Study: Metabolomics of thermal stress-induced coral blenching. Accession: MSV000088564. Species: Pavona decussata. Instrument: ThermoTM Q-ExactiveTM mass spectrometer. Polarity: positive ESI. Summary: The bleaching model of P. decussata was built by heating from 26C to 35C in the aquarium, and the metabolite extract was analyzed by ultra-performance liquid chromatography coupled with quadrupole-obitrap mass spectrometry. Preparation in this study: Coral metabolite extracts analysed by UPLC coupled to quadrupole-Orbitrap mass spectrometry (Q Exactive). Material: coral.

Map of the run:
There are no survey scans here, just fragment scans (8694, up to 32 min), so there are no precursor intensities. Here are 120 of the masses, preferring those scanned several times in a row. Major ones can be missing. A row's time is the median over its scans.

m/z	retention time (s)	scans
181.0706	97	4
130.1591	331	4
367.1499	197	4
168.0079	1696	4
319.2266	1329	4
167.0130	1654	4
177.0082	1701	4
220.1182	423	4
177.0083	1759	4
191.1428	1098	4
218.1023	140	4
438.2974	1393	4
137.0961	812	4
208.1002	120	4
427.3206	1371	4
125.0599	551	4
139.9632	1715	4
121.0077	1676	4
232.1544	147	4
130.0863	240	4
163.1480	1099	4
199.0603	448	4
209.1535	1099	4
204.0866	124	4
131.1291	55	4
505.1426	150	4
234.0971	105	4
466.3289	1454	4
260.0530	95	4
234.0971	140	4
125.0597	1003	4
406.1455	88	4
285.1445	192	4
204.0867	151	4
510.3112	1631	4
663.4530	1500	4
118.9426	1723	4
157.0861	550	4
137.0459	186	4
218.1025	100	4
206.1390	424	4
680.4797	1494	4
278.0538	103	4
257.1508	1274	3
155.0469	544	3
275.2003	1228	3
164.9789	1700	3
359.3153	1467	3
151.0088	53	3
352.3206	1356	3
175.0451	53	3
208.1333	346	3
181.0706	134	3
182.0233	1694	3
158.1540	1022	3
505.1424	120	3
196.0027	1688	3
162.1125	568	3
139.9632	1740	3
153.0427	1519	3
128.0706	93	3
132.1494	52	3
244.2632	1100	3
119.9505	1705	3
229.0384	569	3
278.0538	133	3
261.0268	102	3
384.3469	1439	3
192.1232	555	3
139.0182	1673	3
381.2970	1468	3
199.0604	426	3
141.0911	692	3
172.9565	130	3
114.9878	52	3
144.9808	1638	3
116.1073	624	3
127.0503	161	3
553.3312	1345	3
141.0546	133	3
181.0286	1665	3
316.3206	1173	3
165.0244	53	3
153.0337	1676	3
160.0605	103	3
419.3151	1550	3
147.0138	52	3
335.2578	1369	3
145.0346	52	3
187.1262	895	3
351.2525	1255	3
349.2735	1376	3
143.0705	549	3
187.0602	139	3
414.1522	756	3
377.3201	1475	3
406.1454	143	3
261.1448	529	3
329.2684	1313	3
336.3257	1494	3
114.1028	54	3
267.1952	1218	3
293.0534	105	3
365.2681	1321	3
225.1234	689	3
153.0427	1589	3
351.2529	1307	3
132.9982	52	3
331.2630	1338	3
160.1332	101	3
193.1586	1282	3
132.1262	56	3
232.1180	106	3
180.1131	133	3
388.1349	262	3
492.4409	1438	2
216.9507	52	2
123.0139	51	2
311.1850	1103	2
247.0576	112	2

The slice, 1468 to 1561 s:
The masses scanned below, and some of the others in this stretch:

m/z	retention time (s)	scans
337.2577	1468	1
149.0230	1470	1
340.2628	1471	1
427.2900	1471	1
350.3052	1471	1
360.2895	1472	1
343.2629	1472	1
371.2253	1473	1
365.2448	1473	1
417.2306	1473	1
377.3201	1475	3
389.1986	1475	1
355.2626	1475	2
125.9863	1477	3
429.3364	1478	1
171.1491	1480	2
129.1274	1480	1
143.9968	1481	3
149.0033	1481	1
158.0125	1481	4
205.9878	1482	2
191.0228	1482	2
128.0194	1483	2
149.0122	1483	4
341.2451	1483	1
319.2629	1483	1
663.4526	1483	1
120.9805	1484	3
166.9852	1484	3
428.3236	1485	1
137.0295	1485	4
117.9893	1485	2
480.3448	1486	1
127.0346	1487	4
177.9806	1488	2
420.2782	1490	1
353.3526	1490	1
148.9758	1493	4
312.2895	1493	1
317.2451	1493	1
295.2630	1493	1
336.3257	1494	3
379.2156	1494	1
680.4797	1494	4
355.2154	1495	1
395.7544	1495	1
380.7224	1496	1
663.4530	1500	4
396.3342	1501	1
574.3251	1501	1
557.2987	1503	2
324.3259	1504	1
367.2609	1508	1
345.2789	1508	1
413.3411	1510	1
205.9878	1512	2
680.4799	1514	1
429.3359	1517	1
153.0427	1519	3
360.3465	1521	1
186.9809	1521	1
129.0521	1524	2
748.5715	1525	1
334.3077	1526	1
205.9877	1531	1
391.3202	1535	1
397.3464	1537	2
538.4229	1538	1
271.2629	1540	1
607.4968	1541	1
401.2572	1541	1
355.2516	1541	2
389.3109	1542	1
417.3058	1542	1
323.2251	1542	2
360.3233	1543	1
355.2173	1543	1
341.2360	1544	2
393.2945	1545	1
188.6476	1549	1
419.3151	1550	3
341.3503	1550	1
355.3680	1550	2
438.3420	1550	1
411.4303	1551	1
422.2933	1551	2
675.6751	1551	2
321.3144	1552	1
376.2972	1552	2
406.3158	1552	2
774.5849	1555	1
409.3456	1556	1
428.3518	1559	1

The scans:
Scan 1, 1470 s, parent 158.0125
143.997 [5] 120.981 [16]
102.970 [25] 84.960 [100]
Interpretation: Reads as calcium adduct ion (CaC4H8NO3+). Confidence 0.67.

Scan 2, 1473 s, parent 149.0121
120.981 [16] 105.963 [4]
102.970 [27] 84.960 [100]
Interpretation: Reads as calcium adduct ion (CaC3H9O4+). Confidence 0.72.

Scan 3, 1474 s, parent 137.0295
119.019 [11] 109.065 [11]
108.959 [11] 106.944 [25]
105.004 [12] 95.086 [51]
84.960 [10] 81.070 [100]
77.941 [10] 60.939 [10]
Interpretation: Neutral losses: H2O to 119.019, CH4O to 105.004.

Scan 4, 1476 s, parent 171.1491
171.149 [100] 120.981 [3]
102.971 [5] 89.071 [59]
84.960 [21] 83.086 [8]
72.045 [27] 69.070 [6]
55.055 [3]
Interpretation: Tentatively 3-Cyclohexyl-1,1-dimethylurea, CN(C)C(=O)NC1CCCCC1 (C9H18N2O, [M+H]+). Confidence 0.62.
Peak assignments:
  171.149 C9H19N2O+ (precursor)
  89.071 C3H9N2O+ loss of C6H10
  83.086 C6H11+ loss of C3H8N2O
  72.045 C3H6NO+ loss of C6H13N
  69.070 C5H9+ loss of C4H10N2O
  55.055 C4H7+ loss of C5H12N2O
Structure candidates for C9H18N2O [M+H]+, most likely first:
  3-Cyclohexyl-1,1-dimethylurea, CN(C)C(=O)NC1CCCCC1, p=0.62
  other, p=0.38

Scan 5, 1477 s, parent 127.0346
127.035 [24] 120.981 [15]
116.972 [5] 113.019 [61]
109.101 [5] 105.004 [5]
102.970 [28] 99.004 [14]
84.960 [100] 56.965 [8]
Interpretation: Neutral losses: C2H4 to 99.004.

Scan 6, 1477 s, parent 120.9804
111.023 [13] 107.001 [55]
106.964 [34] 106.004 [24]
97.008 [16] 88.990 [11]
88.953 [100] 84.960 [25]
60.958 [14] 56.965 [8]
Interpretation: Neutral losses: 2 H2O to 84.960.

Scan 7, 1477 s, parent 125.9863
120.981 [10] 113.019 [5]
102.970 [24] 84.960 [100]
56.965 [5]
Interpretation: Reads as calcium adduct ion (CaC3H4NO2+). Confidence 0.65.

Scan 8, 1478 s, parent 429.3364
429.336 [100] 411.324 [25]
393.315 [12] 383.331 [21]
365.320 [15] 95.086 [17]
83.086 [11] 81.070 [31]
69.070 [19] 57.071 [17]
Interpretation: Neutral losses: CH2O2 to 383.331, CH2O2 + H2O to 365.320. Fragments with one fitting formula: 95.086 C7H11+, 83.086 C6H11+, 81.070 C6H9+, 69.070 C5H9+, 57.071 C4H9+.

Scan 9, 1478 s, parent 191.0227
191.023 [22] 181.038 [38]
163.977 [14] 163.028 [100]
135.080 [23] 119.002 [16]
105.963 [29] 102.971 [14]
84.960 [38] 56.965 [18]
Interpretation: Reads as calcium adduct ion (CaC5H11O5+). Confidence 0.67.

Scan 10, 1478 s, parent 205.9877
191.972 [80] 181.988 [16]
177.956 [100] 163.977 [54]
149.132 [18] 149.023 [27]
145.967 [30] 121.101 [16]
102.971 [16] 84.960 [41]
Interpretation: Reads as inorganic or metal-containing ion. Confidence 0.80.

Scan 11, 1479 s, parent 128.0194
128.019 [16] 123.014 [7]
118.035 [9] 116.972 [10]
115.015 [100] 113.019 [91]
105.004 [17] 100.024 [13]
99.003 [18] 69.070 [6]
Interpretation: Neutral losses: CO to 100.024.

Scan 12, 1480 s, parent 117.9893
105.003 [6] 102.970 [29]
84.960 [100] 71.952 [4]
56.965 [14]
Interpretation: Reads as inorganic or metal-containing ion. Confidence 0.80.

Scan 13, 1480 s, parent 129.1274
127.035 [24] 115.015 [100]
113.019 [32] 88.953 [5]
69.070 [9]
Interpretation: C8H17O+; most likely C8H16O as [M+H]+. No structure assigned. Much of the strong signal is not assigned to this ion.

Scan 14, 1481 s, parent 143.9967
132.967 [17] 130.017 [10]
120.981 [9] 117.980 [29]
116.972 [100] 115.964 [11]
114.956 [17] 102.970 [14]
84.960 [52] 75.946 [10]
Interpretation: Reads as inorganic or metal-containing ion. Confidence 0.80.

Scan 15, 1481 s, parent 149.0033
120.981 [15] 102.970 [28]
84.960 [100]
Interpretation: Reads as inorganic or metal-containing ion. Confidence 0.80.

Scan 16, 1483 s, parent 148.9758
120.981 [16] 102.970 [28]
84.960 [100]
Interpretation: Neutral losses: CO to 120.981, CH2O2 to 102.970, CH2O2 + H2O to 84.960.

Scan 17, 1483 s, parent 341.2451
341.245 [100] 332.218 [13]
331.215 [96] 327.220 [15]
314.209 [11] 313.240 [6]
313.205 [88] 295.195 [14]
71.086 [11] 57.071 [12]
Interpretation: Ion formula C21H34NaO2+; adduct and structure open. Another ion of the same compound would help confirm this. Much of the strong signal is not assigned to this ion.

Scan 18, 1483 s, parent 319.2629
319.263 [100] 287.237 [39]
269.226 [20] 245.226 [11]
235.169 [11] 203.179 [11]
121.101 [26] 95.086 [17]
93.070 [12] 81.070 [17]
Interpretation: Level 3: C21H34O2 | [M+H]+ | FA 20:4 methyl ester or isomer. The chain is known only by its carbons and double bonds. Class: fatty acid ester.
Peak assignments:
  319.263 C21H35O2+ (precursor)
  287.237 C20H31O+ loss of CH4O
  269.226 C20H29+
  245.226 C18H29+ loss of C3H6O2
  235.169 C15H23O2+ loss of C6H12
  203.179 C15H23+ loss of C6H12O2
  121.101 C9H13+ loss of C12H22O2
  95.086 C7H11+
  93.070 C7H9+

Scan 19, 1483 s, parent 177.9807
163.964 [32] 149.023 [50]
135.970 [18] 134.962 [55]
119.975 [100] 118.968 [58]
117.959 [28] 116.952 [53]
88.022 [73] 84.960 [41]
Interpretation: Reads as inorganic or metal-containing ion. Confidence 0.80.

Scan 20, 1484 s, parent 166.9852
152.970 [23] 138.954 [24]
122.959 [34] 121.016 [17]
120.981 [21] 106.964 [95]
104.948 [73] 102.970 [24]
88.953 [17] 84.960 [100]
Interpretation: Reads as inorganic or metal-containing ion. Confidence 0.80.

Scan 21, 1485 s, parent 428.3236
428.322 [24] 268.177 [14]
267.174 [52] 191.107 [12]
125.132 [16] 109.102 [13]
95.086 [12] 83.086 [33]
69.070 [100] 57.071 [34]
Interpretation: Ion formula C28H43O3+; adduct and structure open. The selected precursor is its M+1 isotope peak. Confidence 0.92.

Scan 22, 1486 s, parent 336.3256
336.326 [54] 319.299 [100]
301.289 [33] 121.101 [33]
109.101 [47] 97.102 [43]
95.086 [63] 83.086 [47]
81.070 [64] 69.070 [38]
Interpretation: Ion formula C22H42NO+; adduct and structure open. Confidence 0.99.
Peak assignments:
  336.326 C22H42NO+ (precursor)
  319.299 C22H39O+ loss of NH3
  301.289 C22H37+ loss of H2O + NH3
  121.101 C9H13+
  109.101 C8H13+
  97.102 C7H13+
  95.086 C7H11+
  83.086 C6H11+
  81.070 C6H9+
  69.070 C5H9+

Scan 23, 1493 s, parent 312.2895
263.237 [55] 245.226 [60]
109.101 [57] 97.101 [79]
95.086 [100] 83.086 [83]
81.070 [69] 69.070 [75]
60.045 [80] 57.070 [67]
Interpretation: Ion formula C19H38NO2+; adduct and structure open. Confidence 0.94.
Peak assignments:
  263.237 C18H31O+
  109.101 C8H13+
  97.101 C7H13+
  95.086 C7H11+
  83.086 C6H11+
  81.070 C6H9+
  69.070 C5H9+
  57.070 C4H9+

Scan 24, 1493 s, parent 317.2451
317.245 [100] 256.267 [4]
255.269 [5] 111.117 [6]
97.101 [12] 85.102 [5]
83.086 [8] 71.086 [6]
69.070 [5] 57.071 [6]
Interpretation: Ion formula C19H34NaO2+; adduct and structure open. Another ion of the same compound would help confirm this. Confidence 0.94.
Peak assignments:
  317.245 C19H34NaO2+ (precursor)
  111.117 C8H15+
  97.101 C7H13+
  85.102 C6H13+
  83.086 C6H11+
  71.086 C5H11+
  69.070 C5H9+
  57.071 C4H9+

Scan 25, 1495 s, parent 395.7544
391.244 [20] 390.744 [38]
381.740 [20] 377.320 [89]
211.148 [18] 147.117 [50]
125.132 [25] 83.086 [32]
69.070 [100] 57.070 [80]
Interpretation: Fragments with one fitting formula: 147.117 C11H15+, 125.132 C9H17+, 83.086 C6H11+, 69.070 C5H9+, 57.070 C4H9+.

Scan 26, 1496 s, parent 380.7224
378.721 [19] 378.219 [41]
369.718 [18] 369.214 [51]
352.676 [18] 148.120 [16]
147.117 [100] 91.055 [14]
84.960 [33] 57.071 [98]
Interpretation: Fragments with one fitting formula: 147.117 C11H15+, 91.055 C7H7+, 57.071 C4H9+.

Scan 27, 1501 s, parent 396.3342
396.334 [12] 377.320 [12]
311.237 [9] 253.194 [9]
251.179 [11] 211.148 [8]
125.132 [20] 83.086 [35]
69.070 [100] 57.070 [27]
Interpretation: Fragments with one fitting formula: 125.132 C9H17+, 83.086 C6H11+, 69.070 C5H9+, 57.070 C4H9+.

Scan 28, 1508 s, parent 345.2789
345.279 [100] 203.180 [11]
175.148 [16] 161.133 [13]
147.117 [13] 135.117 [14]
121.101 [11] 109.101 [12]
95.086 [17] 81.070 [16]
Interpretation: Ion formula C23H37O2+; adduct and structure open. Confidence 1.00.
Peak assignments:
  345.279 C23H37O2+ (precursor)
  203.180 C15H23+ loss of C8H14O2
  175.148 C13H19+ loss of C10H18O2
  161.133 C12H17+ loss of C11H20O2
  147.117 C11H15+ loss of C12H22O2
  135.117 C10H15+
  121.101 C9H13+
  109.101 C8H13+
  95.086 C7H11+
  81.070 C6H9+

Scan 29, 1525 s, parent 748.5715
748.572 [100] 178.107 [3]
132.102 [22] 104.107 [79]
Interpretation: Ion formula probably C44H78NO8+.
Peak assignments:
  748.572 C44H78NO8+ (precursor)
  178.107 C7H16NO4+
  132.102 C6H14NO2+
  104.107 C5H14NO+

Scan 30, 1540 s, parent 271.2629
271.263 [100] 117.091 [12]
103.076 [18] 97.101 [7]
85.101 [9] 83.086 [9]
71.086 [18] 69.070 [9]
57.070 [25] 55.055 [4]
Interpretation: C17H35O2+; most likely C17H34O2 as [M+H]+. No structure assigned. Confidence 0.99. Class: Fatty Acyls.
Peak assignments:
  271.263 C17H35O2+ (precursor)
  117.091 C6H13O2+ loss of C11H22
  103.076 C5H11O2+ loss of C12H24
  97.101 C7H13+ loss of C10H22O2
  85.101 C6H13+ loss of C11H22O2
  83.086 C6H11+ loss of C11H24O2
  71.086 C5H11+
  69.070 C5H9+
  57.070 C4H9+
  55.055 C4H7+
Structure candidates for C17H34O2 [M+H]+, most likely first:
  Methyl hexadecanoate, CCCCCCCCCCCCCCCC(=O)OC, p=0.38
  other, p=0.62

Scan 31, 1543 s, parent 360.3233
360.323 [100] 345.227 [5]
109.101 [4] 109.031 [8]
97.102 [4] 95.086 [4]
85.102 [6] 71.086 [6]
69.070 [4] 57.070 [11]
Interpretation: [M+Na]+ of FA 22:1 amide, C22H43NO. Another ion of the same compound would help confirm this. Confidence 0.91.
Peak assignments:
  360.323 C22H43NNaO+ (precursor)
  109.101 C8H13+
  97.102 C7H13+
  95.086 C7H11+
  85.102 C6H13+
  71.086 C5H11+
  69.070 C5H9+
  57.070 C4H9+

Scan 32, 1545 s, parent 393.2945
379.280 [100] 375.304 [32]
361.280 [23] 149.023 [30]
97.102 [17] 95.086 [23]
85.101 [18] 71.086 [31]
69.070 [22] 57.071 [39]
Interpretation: Fragments with one fitting formula: 97.102 C7H13+, 95.086 C7H11+, 85.101 C6H13+, 71.086 C5H11+, 69.070 C5H9+, 57.071 C4H9+.

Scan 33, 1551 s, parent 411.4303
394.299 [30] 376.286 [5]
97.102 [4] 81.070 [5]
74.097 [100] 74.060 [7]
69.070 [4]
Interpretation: Ion formula probably C26H55N2O+. Confidence 0.81.
Peak assignments:
  97.102 C7H13+
  81.070 C6H9+
  74.097 C4H12N+
  74.060 C3H8NO+
  69.070 C5H9+

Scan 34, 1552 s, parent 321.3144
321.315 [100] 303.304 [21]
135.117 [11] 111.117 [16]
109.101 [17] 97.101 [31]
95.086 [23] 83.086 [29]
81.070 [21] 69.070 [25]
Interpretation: Ion formula C22H41O+; adduct and structure open. Confidence 1.00. Class: Fatty Acyls. May be an in-source fragment.
Peak assignments:
  321.315 C22H41O+ (precursor)
  303.304 C22H39+ loss of H2O
  135.117 C10H15+ loss of C12H26O
  111.117 C8H15+
  109.101 C8H13+
  97.101 C7H13+
  95.086 C7H11+
  83.086 C6H11+
  81.070 C6H9+
  69.070 C5H9+

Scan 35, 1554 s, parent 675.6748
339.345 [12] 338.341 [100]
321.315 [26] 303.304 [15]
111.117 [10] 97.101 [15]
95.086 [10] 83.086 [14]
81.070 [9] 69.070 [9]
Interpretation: Ion formula C44H87N2O2+; adduct and structure open. Confidence 0.99. Class: Fatty Acyls.
Peak assignments:
  338.341 C22H44NO+
  321.315 C22H41O+
  303.304 C22H39+
  111.117 C8H15+
  97.101 C7H13+
  95.086 C7H11+
  83.086 C6H11+
  81.070 C6H9+
  69.070 C5H9+

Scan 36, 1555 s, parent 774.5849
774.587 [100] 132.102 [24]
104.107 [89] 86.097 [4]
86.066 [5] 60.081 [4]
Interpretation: Lipid DGCC 36:5 (C46H79NO8, [M+H]+), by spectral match. Class: DGCC betaine lipid.
Peak assignments:
  774.587 C46H80NO8+ (precursor)
  132.102 C6H14NO2+
  104.107 C5H14NO+

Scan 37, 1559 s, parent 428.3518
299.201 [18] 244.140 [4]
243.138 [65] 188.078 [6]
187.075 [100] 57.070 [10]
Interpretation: Ion formula probably C28H46NO2+. Confidence 0.80.
Peak assignments:
  299.201 C20H27O2+ loss of C8H19N
  243.138 C16H19O2+ loss of C12H27N
  187.075 C12H11O2+
  57.070 C4H9+

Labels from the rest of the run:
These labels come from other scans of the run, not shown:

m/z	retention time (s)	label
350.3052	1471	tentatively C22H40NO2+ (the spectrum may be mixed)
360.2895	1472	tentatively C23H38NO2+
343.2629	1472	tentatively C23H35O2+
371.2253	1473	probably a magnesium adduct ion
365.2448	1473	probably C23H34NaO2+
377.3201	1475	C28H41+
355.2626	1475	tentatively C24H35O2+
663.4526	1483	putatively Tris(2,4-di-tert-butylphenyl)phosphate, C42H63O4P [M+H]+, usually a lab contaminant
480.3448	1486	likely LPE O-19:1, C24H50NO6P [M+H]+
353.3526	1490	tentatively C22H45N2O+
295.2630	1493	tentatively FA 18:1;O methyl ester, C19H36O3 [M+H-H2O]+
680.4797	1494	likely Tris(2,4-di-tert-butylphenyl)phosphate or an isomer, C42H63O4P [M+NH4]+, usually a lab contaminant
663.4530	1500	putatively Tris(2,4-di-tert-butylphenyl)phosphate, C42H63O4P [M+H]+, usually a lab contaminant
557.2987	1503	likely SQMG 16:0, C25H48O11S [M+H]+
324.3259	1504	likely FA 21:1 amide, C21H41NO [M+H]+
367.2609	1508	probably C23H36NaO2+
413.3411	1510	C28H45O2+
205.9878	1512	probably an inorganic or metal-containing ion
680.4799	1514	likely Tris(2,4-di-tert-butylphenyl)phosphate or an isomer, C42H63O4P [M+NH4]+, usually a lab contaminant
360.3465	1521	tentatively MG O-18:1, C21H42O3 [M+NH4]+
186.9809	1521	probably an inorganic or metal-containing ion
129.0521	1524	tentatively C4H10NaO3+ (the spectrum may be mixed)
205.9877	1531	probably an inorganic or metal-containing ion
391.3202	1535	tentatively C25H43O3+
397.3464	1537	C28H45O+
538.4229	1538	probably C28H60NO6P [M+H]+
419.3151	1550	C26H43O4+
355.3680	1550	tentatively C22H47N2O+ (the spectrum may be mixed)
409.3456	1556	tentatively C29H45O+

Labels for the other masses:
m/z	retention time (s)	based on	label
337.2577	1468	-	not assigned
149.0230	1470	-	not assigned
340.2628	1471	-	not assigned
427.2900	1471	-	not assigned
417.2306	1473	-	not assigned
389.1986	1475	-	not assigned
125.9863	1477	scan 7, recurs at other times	probably a calcium adduct ion (perhaps background, or a peak's tail)
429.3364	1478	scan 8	not assigned
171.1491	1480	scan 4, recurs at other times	tentatively 3-Cyclohexyl-1,1-dimethylurea, C9H18N2O [M+H]+ (perhaps background, or a peak's tail)
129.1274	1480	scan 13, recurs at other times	probably C8H16O [M+H]+ (the spectrum may be mixed) (perhaps background, or a peak's tail)
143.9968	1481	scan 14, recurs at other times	probably an inorganic or metal-containing ion (perhaps background, or a peak's tail)
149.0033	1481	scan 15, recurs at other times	probably an inorganic or metal-containing ion (perhaps background, or a peak's tail)
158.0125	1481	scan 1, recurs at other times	probably a calcium adduct ion (perhaps background, or a peak's tail)
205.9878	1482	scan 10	probably an inorganic or metal-containing ion
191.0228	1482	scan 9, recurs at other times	probably a calcium adduct ion (perhaps background, or a peak's tail)
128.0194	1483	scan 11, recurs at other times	not assigned (perhaps background, or a peak's tail)
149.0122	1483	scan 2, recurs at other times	probably a calcium adduct ion (perhaps background, or a peak's tail)
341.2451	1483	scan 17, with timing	probably [M+Na]+ of the molecule that gives 319.2629 (tentatively FA 20:4 methyl ester or an isomer)
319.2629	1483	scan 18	tentatively FA 20:4 methyl ester or an isomer, C21H34O2 [M+H]+
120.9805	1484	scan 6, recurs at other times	not assigned (perhaps background, or a peak's tail)
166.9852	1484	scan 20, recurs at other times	probably an inorganic or metal-containing ion (perhaps background, or a peak's tail)
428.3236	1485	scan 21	perhaps an isotope peak of C28H43O3+
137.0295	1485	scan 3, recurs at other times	not assigned (perhaps background, or a peak's tail)
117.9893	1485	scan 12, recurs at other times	probably an inorganic or metal-containing ion (perhaps background, or a peak's tail)
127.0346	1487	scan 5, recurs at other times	not assigned (perhaps background, or a peak's tail)
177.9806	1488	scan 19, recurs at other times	probably an inorganic or metal-containing ion (perhaps background, or a peak's tail)
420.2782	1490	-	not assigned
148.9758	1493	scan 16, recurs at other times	not assigned (perhaps background, or a peak's tail)
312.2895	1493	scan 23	C19H38NO2+
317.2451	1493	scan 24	probably C19H34NaO2+
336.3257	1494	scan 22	C22H42NO+
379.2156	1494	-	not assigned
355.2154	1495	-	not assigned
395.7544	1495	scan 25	not assigned
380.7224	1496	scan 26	not assigned
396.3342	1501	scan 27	not assigned
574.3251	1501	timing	probably [M+NH4]+ of the molecule that gives 557.2987 (likely SQMG 16:0)
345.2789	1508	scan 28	C23H37O2+
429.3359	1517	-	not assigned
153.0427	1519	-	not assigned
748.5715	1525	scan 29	tentatively C44H78NO8+
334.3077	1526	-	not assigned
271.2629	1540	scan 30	probably C17H34O2 [M+H]+
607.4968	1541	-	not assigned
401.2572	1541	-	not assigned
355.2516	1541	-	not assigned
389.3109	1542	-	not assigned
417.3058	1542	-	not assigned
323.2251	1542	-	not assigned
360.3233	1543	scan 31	likely FA 22:1 amide, C22H43NO [M+Na]+, usually a lab contaminant
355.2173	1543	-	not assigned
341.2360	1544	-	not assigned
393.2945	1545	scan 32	not assigned
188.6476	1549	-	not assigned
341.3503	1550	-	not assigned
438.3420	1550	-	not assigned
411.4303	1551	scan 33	tentatively C26H55N2O+
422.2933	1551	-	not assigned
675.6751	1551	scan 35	C44H87N2O2+
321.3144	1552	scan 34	C22H41O+
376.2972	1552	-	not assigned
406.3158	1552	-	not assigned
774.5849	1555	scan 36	putatively DGCC 36:5, C46H79NO8 [M+H]+
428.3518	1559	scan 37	tentatively C28H46NO2+

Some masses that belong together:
- At 1483 s, 2 masses probably come from one molecule, tentatively FA 20:4 methyl ester or an isomer (C21H34O2): 319.2629 [M+H]+ and 341.2451 [M+Na]+.
- At 1503 s, 2 masses probably come from one molecule, likely SQMG 16:0 (C25H48O11S): 557.2987 [M+H]+ and 574.3251 [M+NH4]+.